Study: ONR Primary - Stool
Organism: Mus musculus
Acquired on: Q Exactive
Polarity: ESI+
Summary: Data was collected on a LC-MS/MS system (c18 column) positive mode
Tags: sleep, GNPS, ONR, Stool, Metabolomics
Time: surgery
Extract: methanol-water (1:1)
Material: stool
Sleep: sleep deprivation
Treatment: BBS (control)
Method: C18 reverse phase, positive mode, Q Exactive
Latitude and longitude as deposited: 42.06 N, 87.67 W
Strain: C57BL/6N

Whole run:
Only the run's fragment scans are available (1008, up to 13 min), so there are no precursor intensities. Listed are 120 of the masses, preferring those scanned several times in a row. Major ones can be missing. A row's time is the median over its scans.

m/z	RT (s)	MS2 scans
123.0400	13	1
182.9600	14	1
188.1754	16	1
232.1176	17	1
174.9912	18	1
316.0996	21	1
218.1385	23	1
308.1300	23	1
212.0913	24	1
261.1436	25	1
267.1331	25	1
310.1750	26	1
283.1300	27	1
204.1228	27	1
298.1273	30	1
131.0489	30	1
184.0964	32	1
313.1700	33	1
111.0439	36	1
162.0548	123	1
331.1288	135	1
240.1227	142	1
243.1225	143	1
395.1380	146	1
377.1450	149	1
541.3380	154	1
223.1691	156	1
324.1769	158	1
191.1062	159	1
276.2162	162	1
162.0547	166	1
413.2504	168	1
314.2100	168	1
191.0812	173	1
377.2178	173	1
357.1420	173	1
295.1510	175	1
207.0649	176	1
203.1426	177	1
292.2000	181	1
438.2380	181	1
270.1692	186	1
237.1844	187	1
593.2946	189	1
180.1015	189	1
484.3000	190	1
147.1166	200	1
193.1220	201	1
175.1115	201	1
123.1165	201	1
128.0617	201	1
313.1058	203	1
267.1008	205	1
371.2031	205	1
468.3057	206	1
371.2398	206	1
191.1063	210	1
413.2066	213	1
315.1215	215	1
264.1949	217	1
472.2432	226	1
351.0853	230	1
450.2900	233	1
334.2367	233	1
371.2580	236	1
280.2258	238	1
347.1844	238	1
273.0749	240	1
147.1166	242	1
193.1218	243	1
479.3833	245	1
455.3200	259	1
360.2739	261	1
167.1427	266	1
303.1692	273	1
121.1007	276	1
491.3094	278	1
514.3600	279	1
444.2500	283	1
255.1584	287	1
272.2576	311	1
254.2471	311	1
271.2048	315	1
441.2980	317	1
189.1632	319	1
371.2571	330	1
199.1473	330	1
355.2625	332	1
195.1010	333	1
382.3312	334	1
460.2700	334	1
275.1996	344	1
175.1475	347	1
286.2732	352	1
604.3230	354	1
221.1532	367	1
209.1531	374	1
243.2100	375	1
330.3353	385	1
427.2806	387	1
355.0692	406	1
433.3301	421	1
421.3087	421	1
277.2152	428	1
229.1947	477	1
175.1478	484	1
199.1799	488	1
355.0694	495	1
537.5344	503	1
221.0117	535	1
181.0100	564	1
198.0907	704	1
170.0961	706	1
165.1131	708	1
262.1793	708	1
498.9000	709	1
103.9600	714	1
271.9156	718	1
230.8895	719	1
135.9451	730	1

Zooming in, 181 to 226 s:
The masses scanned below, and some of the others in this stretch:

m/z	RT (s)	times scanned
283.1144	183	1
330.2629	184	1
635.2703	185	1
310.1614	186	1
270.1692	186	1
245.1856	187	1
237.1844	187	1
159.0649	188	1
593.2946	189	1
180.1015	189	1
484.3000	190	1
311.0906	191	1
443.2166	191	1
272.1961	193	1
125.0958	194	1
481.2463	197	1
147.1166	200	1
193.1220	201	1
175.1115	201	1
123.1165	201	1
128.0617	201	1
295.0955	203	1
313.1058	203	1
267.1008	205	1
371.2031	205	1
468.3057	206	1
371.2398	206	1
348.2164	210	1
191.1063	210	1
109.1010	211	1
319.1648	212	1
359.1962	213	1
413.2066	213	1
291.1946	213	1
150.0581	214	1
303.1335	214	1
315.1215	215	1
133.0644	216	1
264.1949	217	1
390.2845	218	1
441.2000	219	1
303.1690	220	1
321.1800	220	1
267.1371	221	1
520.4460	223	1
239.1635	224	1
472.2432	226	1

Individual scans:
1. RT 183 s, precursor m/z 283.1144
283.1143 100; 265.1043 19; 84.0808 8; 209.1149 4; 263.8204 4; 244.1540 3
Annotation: Precursor loses H2O to 265.1043, C2H2O3 to 209.1149.

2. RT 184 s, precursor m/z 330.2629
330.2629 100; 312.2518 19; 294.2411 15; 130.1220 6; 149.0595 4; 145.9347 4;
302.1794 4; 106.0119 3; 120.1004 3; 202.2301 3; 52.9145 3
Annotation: Ion formula C18H36NO4+; adduct and structure open.
Fragment ions:
130.1220 = C7H16NO+
149.0595 = C9H9O2+
294.2411 = C18H32NO2+ (2 H2O lost)
312.2518 = C18H34NO3+ (H2O lost)
330.2629 = C18H36NO4+ precursor

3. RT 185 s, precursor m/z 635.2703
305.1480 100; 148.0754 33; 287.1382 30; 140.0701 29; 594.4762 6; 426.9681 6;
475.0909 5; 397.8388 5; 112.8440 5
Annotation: Ion C31H41N2O12+, likely [M+H]+ of C31H40N2O12; structure open. The selected precursor is its M+2 isotope peak.

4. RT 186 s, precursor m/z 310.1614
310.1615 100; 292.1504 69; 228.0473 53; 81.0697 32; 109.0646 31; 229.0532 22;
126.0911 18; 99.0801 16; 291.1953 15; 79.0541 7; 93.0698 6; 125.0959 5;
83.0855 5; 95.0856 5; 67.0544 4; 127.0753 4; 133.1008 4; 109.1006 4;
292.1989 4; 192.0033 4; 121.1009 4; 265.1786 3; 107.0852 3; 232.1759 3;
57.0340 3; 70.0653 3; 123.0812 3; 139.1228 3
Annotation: Ion C14H25NNaO5+, likely [M+Na]+ of C14H25NO5; structure open. This ion alone may not settle the call.
Fragment ions:
57.0340 = C3H5O+
67.0544 = C5H7+
70.0653 = C4H8N+
79.0541 = C6H7+
81.0697 = C6H9+
83.0855 = C6H11+
93.0698 = C7H9+
95.0856 = C7H11+
99.0801 = C6H11O+
107.0852 = C8H11+
109.0646 = C7H9O+
109.1006 = C8H13+
121.1009 = C9H13+
125.0959 = C8H13O+
126.0911 = C7H12NO+
127.0753 = C7H11O2+
133.1008 = C10H13+
292.1504 = C14H23NNaO4+ (H2O lost)
310.1615 = C14H25NNaO5+ precursor

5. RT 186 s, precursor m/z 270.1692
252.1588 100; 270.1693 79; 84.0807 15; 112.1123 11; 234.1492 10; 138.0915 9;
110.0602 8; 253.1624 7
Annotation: Ion formula C14H24NO4+; adduct and structure open.
Fragment ions:
84.0807 = C5H10N+
110.0602 = C6H8NO+
112.1123 = C7H14N+
138.0915 = C8H12NO+
234.1492 = C14H20NO2+ (2 H2O lost)
252.1588 = C14H22NO3+ (H2O lost)
270.1693 = C14H24NO4+ precursor
Candidates for C14H23NO4 [M+H]+, with the chance of each:
O=C(O)CCCCCCCC(=O)C=CC=NCCO, p=14%
CCCCCCCC(O)=C1C(=O)C(CCO)N=C1O (in silico), p=3%
something else, p=83%

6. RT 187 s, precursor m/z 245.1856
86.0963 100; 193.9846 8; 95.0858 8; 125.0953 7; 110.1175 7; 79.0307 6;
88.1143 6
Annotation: Ion C12H25N2O3+, likely [M+H]+ of C12H24N2O3; structure open.
Fragment ions:
86.0963 = C5H12N+
95.0858 = C7H11+
125.0953 = C8H13O+
Candidates for C12H24N2O3 [M+H]+, with the chance of each:
Leucylleucine, CC(C)CC(N)C(=O)NC(CC(C)C)C(=O)O, p=30%
H-Leu-Ile-OH, CCC(C)C(NC(=O)C(N)CC(C)C)C(=O)O, p=5%
H-Ile-Leu-OH, CCC(C)C(N)C(=O)NC(CC(C)C)C(=O)O, p=5%
something else, p=60%

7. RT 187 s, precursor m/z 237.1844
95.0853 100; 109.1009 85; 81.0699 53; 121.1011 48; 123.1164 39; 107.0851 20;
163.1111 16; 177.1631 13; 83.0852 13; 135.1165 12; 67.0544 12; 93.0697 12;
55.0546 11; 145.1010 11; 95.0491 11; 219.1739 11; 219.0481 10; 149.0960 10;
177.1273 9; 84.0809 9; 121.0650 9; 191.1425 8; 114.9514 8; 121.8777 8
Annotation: Ion C15H25O2+, likely [M+H]+ of C15H24O2; structure open.
Fragment ions:
55.0546 = C4H7+
67.0544 = C5H7+
81.0699 = C6H9+
83.0852 = C6H11+
93.0697 = C7H9+
95.0491 = C6H7O+
95.0853 = C7H11+
107.0851 = C8H11+
109.1009 = C8H13+
121.0650 = C8H9O+
121.1011 = C9H13+
123.1164 = C9H15+
135.1165 = C10H15+
149.0960 = C10H13O+ (C5H12O lost)
163.1111 = C11H15O+ (C4H10O lost)
177.1273 = C12H17O+ (C3H8O lost)
177.1631 = C13H21+ (C2H4O2 lost)
191.1425 = C13H19O+ (C2H6O lost)
219.1739 = C15H23O+ (H2O lost)

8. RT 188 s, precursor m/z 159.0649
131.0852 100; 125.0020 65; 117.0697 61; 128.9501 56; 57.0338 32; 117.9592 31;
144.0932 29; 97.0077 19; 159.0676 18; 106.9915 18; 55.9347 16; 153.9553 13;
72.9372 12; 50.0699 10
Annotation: Ion formula probably C7H11O4+. A better scan would help confirm this.

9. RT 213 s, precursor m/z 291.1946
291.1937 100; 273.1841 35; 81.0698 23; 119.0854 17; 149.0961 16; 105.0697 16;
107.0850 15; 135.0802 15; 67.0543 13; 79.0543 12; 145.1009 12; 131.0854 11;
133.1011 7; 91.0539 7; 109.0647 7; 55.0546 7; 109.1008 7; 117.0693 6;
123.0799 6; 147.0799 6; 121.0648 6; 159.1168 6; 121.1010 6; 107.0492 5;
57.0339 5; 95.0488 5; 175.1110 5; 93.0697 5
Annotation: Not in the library, but it fragments like FA 18:4;O offset by -2.0157 = -H2. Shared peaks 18, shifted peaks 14. So [M+H]+ of C18H26O3. The scaffold is a hypothesis.
Fragment ions:
55.0546 = C4H7+
67.0543 = C5H7+
79.0543 = C6H7+
81.0698 = C6H9+
91.0539 = C7H7+
93.0697 = C7H9+
95.0488 = C6H7O+
105.0697 = C8H9+
107.0492 = C7H7O+
107.0850 = C8H11+
109.0647 = C7H9O+
109.1008 = C8H13+
117.0693 = C9H9+
119.0854 = C9H11+
121.0648 = C8H9O+
121.1010 = C9H13+
123.0799 = C8H11O+
131.0854 = C10H11+
133.1011 = C10H13+
135.0802 = C9H11O+
145.1009 = C11H13+
147.0799 = C10H11O+
149.0961 = C10H13O+
159.1168 = C12H15+
175.1110 = C12H15O+
273.1841 = C18H25O2+ (H2O lost)
291.1937 = C18H27O3+ precursor

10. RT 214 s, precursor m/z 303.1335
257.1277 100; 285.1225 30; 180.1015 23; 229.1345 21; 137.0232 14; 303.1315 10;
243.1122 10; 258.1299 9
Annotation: Ion C16H19N2O4+, likely [M+H]+ of C16H18N2O4; structure open.
Fragment ions:
137.0232 = C7H5O3+
180.1015 = C10H14NO2+
243.1122 = C14H15N2O2+ (C2H4O2 lost)
257.1277 = C15H17N2O2+ (CH2O2 lost)
285.1225 = C16H17N2O3+ (H2O lost)
303.1315 = C16H19N2O4+ precursor
Candidates for C16H18N2O4 [M+H]+, with the chance of each:
C=CC1=C(C)C(=CC2=C(C)C(CCC(=O)O)C(=O)N2)NC1=O, p=17%
something else, p=83%

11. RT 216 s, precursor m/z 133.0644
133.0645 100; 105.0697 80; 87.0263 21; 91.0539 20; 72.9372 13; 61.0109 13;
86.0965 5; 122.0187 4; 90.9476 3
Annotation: Ion formula C9H9O+; adduct and structure open.
Fragment ions:
91.0539 = C7H7+ (C2H2O lost)
105.0697 = C8H9+ (CO lost)
133.0645 = C9H9O+ precursor
Candidates for C9H8O [M+H]+, with the chance of each:
1-Indanone, O=C1CCc2ccccc21, p=6%
indan-2-one, O=C1Cc2ccccc2C1, p=4%
cinnamaldehyde, O=CC=Cc1ccccc1, p=3%
something else, p=87%

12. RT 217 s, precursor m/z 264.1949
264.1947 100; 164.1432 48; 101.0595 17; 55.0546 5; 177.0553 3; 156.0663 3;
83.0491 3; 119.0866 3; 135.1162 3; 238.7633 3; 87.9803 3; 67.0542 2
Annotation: Ion formula C16H26NO2+; adduct and structure open.
Fragment ions:
55.0546 = C4H7+
67.0542 = C5H7+
83.0491 = C5H7O+
101.0595 = C5H9O2+
135.1162 = C10H15+
164.1432 = C11H18N+
264.1947 = C16H26NO2+ precursor

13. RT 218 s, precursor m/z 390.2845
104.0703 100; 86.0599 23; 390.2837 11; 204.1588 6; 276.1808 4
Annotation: Ion formula probably C20H40NO6+. This ion alone may not settle the call.
Fragment ions:
204.1588 = C10H22NO3+
276.1808 = C13H26NO5+
390.2837 = C20H40NO6+ precursor

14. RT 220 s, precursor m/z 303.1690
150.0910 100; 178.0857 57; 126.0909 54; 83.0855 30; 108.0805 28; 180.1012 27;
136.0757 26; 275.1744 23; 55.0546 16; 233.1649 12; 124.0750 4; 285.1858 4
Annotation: Ion formula C17H23N2O3+; adduct and structure open.
Fragment ions:
55.0546 = C4H7+
83.0855 = C6H11+
108.0805 = C7H10N+
124.0750 = C7H10NO+
126.0909 = C7H12NO+
136.0757 = C8H10NO+
150.0910 = C9H12NO+
178.0857 = C10H12NO2+
180.1012 = C10H14NO2+
233.1649 = C14H21N2O+ (C3H2O2 lost)
275.1744 = C16H23N2O2+ (CO lost)

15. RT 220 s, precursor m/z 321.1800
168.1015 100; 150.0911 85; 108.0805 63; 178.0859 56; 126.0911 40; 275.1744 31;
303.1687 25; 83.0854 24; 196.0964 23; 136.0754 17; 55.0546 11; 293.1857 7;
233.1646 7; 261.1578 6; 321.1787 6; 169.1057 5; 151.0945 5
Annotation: Ion C17H25N2O4+, likely [M+H]+ of C17H24N2O4; structure open.
Fragment ions:
55.0546 = C4H7+
83.0854 = C6H11+
108.0805 = C7H10N+
126.0911 = C7H12NO+
136.0754 = C8H10NO+
150.0911 = C9H12NO+
168.1015 = C9H14NO2+
178.0859 = C10H12NO2+
196.0964 = C10H14NO3+
233.1646 = C14H21N2O+ (C3H4O3 lost)
275.1744 = C16H23N2O2+ (CH2O2 lost)
293.1857 = C16H25N2O3+ (CO lost)
303.1687 = C17H23N2O3+ (H2O lost)
321.1787 = C17H25N2O4+ precursor

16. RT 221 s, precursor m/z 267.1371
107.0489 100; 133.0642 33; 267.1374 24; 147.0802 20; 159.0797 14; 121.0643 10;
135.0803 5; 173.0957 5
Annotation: Ion formula C18H19O2+; adduct and structure open.
Fragment ions:
107.0489 = C7H7O+
121.0643 = C8H9O+
133.0642 = C9H9O+
135.0803 = C9H11O+
147.0802 = C10H11O+
159.0797 = C11H11O+
173.0957 = C12H13O+ (C6H6O lost)
267.1374 = C18H19O2+ precursor

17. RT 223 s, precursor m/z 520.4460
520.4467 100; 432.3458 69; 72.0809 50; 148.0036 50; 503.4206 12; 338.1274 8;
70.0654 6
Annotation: Ion C31H58N3O3+, likely [M+H]+ of C31H57N3O3; structure open.
Fragment ions:
70.0654 = C4H8N+
72.0809 = C4H10N+
432.3458 = C27H46NO3+ (C4H12N2 lost)
503.4206 = C31H55N2O3+ (NH3 lost)
520.4467 = C31H58N3O3+ precursor
Candidates for C31H57N3O3 [M+H]+, with the chance of each:
CC(CCC(=O)NCCCNCCCCN)C1CCC2C3CC(O)C4CC(O)CCC4(C)C3CCC12C (in silico), p=13%
CC(CCC(=O)NCCCCNCCCN)C1CCC2C3CCC4CC(O)CCC4(C)C3CC(O)C12C (in silico), p=6%
CC(CCC(=O)NCCCNCCCCN)C1CCC2C3C(O)CC4CC(O)CCC4(C)C3CCC12C (in silico), p=3%
something else, p=78%

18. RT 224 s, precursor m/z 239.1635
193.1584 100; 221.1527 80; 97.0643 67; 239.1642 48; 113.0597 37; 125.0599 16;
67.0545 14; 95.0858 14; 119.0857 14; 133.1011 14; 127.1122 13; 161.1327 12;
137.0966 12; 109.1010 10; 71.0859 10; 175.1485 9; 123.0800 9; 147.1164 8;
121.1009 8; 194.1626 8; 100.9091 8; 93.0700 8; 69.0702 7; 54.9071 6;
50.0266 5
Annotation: Ion formula C14H23O3+; adduct and structure open.
Fragment ions:
67.0545 = C5H7+
69.0702 = C5H9+
71.0859 = C5H11+
93.0700 = C7H9+
95.0858 = C7H11+
97.0643 = C6H9O+
109.1010 = C8H13+
113.0597 = C6H9O2+
119.0857 = C9H11+
121.1009 = C9H13+
123.0800 = C8H11O+
125.0599 = C7H9O2+
127.1122 = C8H15O+
133.1011 = C10H13+
137.0966 = C9H13O+
147.1164 = C11H15+ (C3H8O3 lost)
161.1327 = C12H17+ (C2H6O3 lost)
175.1485 = C13H19+ (CH2O2 + H2O lost)
193.1584 = C13H21O+ (CH2O2 lost)
221.1527 = C14H21O2+ (H2O lost)
239.1642 = C14H23O3+ precursor
Candidates for C14H22O3 [M+H]+, with the chance of each:
3,4-Dimethyl-5-pentyl-2-furanpropanoic acid, CCCCCc1oc(CCC(=O)O)c(C)c1C, p=7%
something else, p=93%

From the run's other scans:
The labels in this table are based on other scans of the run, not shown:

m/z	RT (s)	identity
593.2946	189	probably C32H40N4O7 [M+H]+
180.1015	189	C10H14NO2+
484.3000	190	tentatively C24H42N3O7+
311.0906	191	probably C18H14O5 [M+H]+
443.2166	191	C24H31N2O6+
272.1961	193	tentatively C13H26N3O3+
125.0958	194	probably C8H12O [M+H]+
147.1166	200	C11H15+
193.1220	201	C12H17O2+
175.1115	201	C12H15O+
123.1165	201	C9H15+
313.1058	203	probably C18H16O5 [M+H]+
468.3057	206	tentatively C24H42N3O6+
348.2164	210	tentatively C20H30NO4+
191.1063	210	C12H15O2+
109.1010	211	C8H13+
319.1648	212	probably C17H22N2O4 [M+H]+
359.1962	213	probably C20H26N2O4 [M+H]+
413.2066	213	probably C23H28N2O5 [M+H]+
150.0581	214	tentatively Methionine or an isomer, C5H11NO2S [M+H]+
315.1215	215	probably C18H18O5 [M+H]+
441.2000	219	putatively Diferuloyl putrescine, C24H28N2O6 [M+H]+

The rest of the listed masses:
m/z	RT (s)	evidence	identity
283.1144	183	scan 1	unknown
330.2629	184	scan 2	C18H36NO4+
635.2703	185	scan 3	perhaps an isotope peak of C31H41N2O12+
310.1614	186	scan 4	probably C14H25NO5 [M+Na]+
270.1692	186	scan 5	C14H24NO4+
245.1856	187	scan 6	probably C12H24N2O3 [M+H]+
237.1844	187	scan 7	probably C15H24O2 [M+H]+
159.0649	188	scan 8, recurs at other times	tentatively C7H11O4+ (perhaps background, or a peak's tail)
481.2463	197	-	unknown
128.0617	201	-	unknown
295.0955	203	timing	probably [M+H-H2O]+ of the molecule that gives 313.1058 (C18H16O5)
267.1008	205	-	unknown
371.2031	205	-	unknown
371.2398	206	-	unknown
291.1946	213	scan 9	probably C18H26O3 [M+H]+
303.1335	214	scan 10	probably C16H18N2O4 [M+H]+
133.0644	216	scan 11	C9H9O+
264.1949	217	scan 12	C16H26NO2+
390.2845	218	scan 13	tentatively C20H40NO6+
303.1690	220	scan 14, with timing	probably [M+H-H2O]+ of the molecule that gives 321.1800 (C17H24N2O4)
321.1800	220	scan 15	probably C17H24N2O4 [M+H]+
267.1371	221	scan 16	C18H19O2+
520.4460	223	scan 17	probably C31H57N3O3 [M+H]+
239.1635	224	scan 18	C14H23O3+
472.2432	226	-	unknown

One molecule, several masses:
- At 203 s, 2 masses probably come from one molecule, C18H16O5: 313.1058 [M+H]+ and 295.0955 [M+H-H2O]+.
- At 220 s, 2 masses probably come from one molecule, C17H24N2O4: 321.1800 [M+H]+ and 303.1690 [M+H-H2O]+.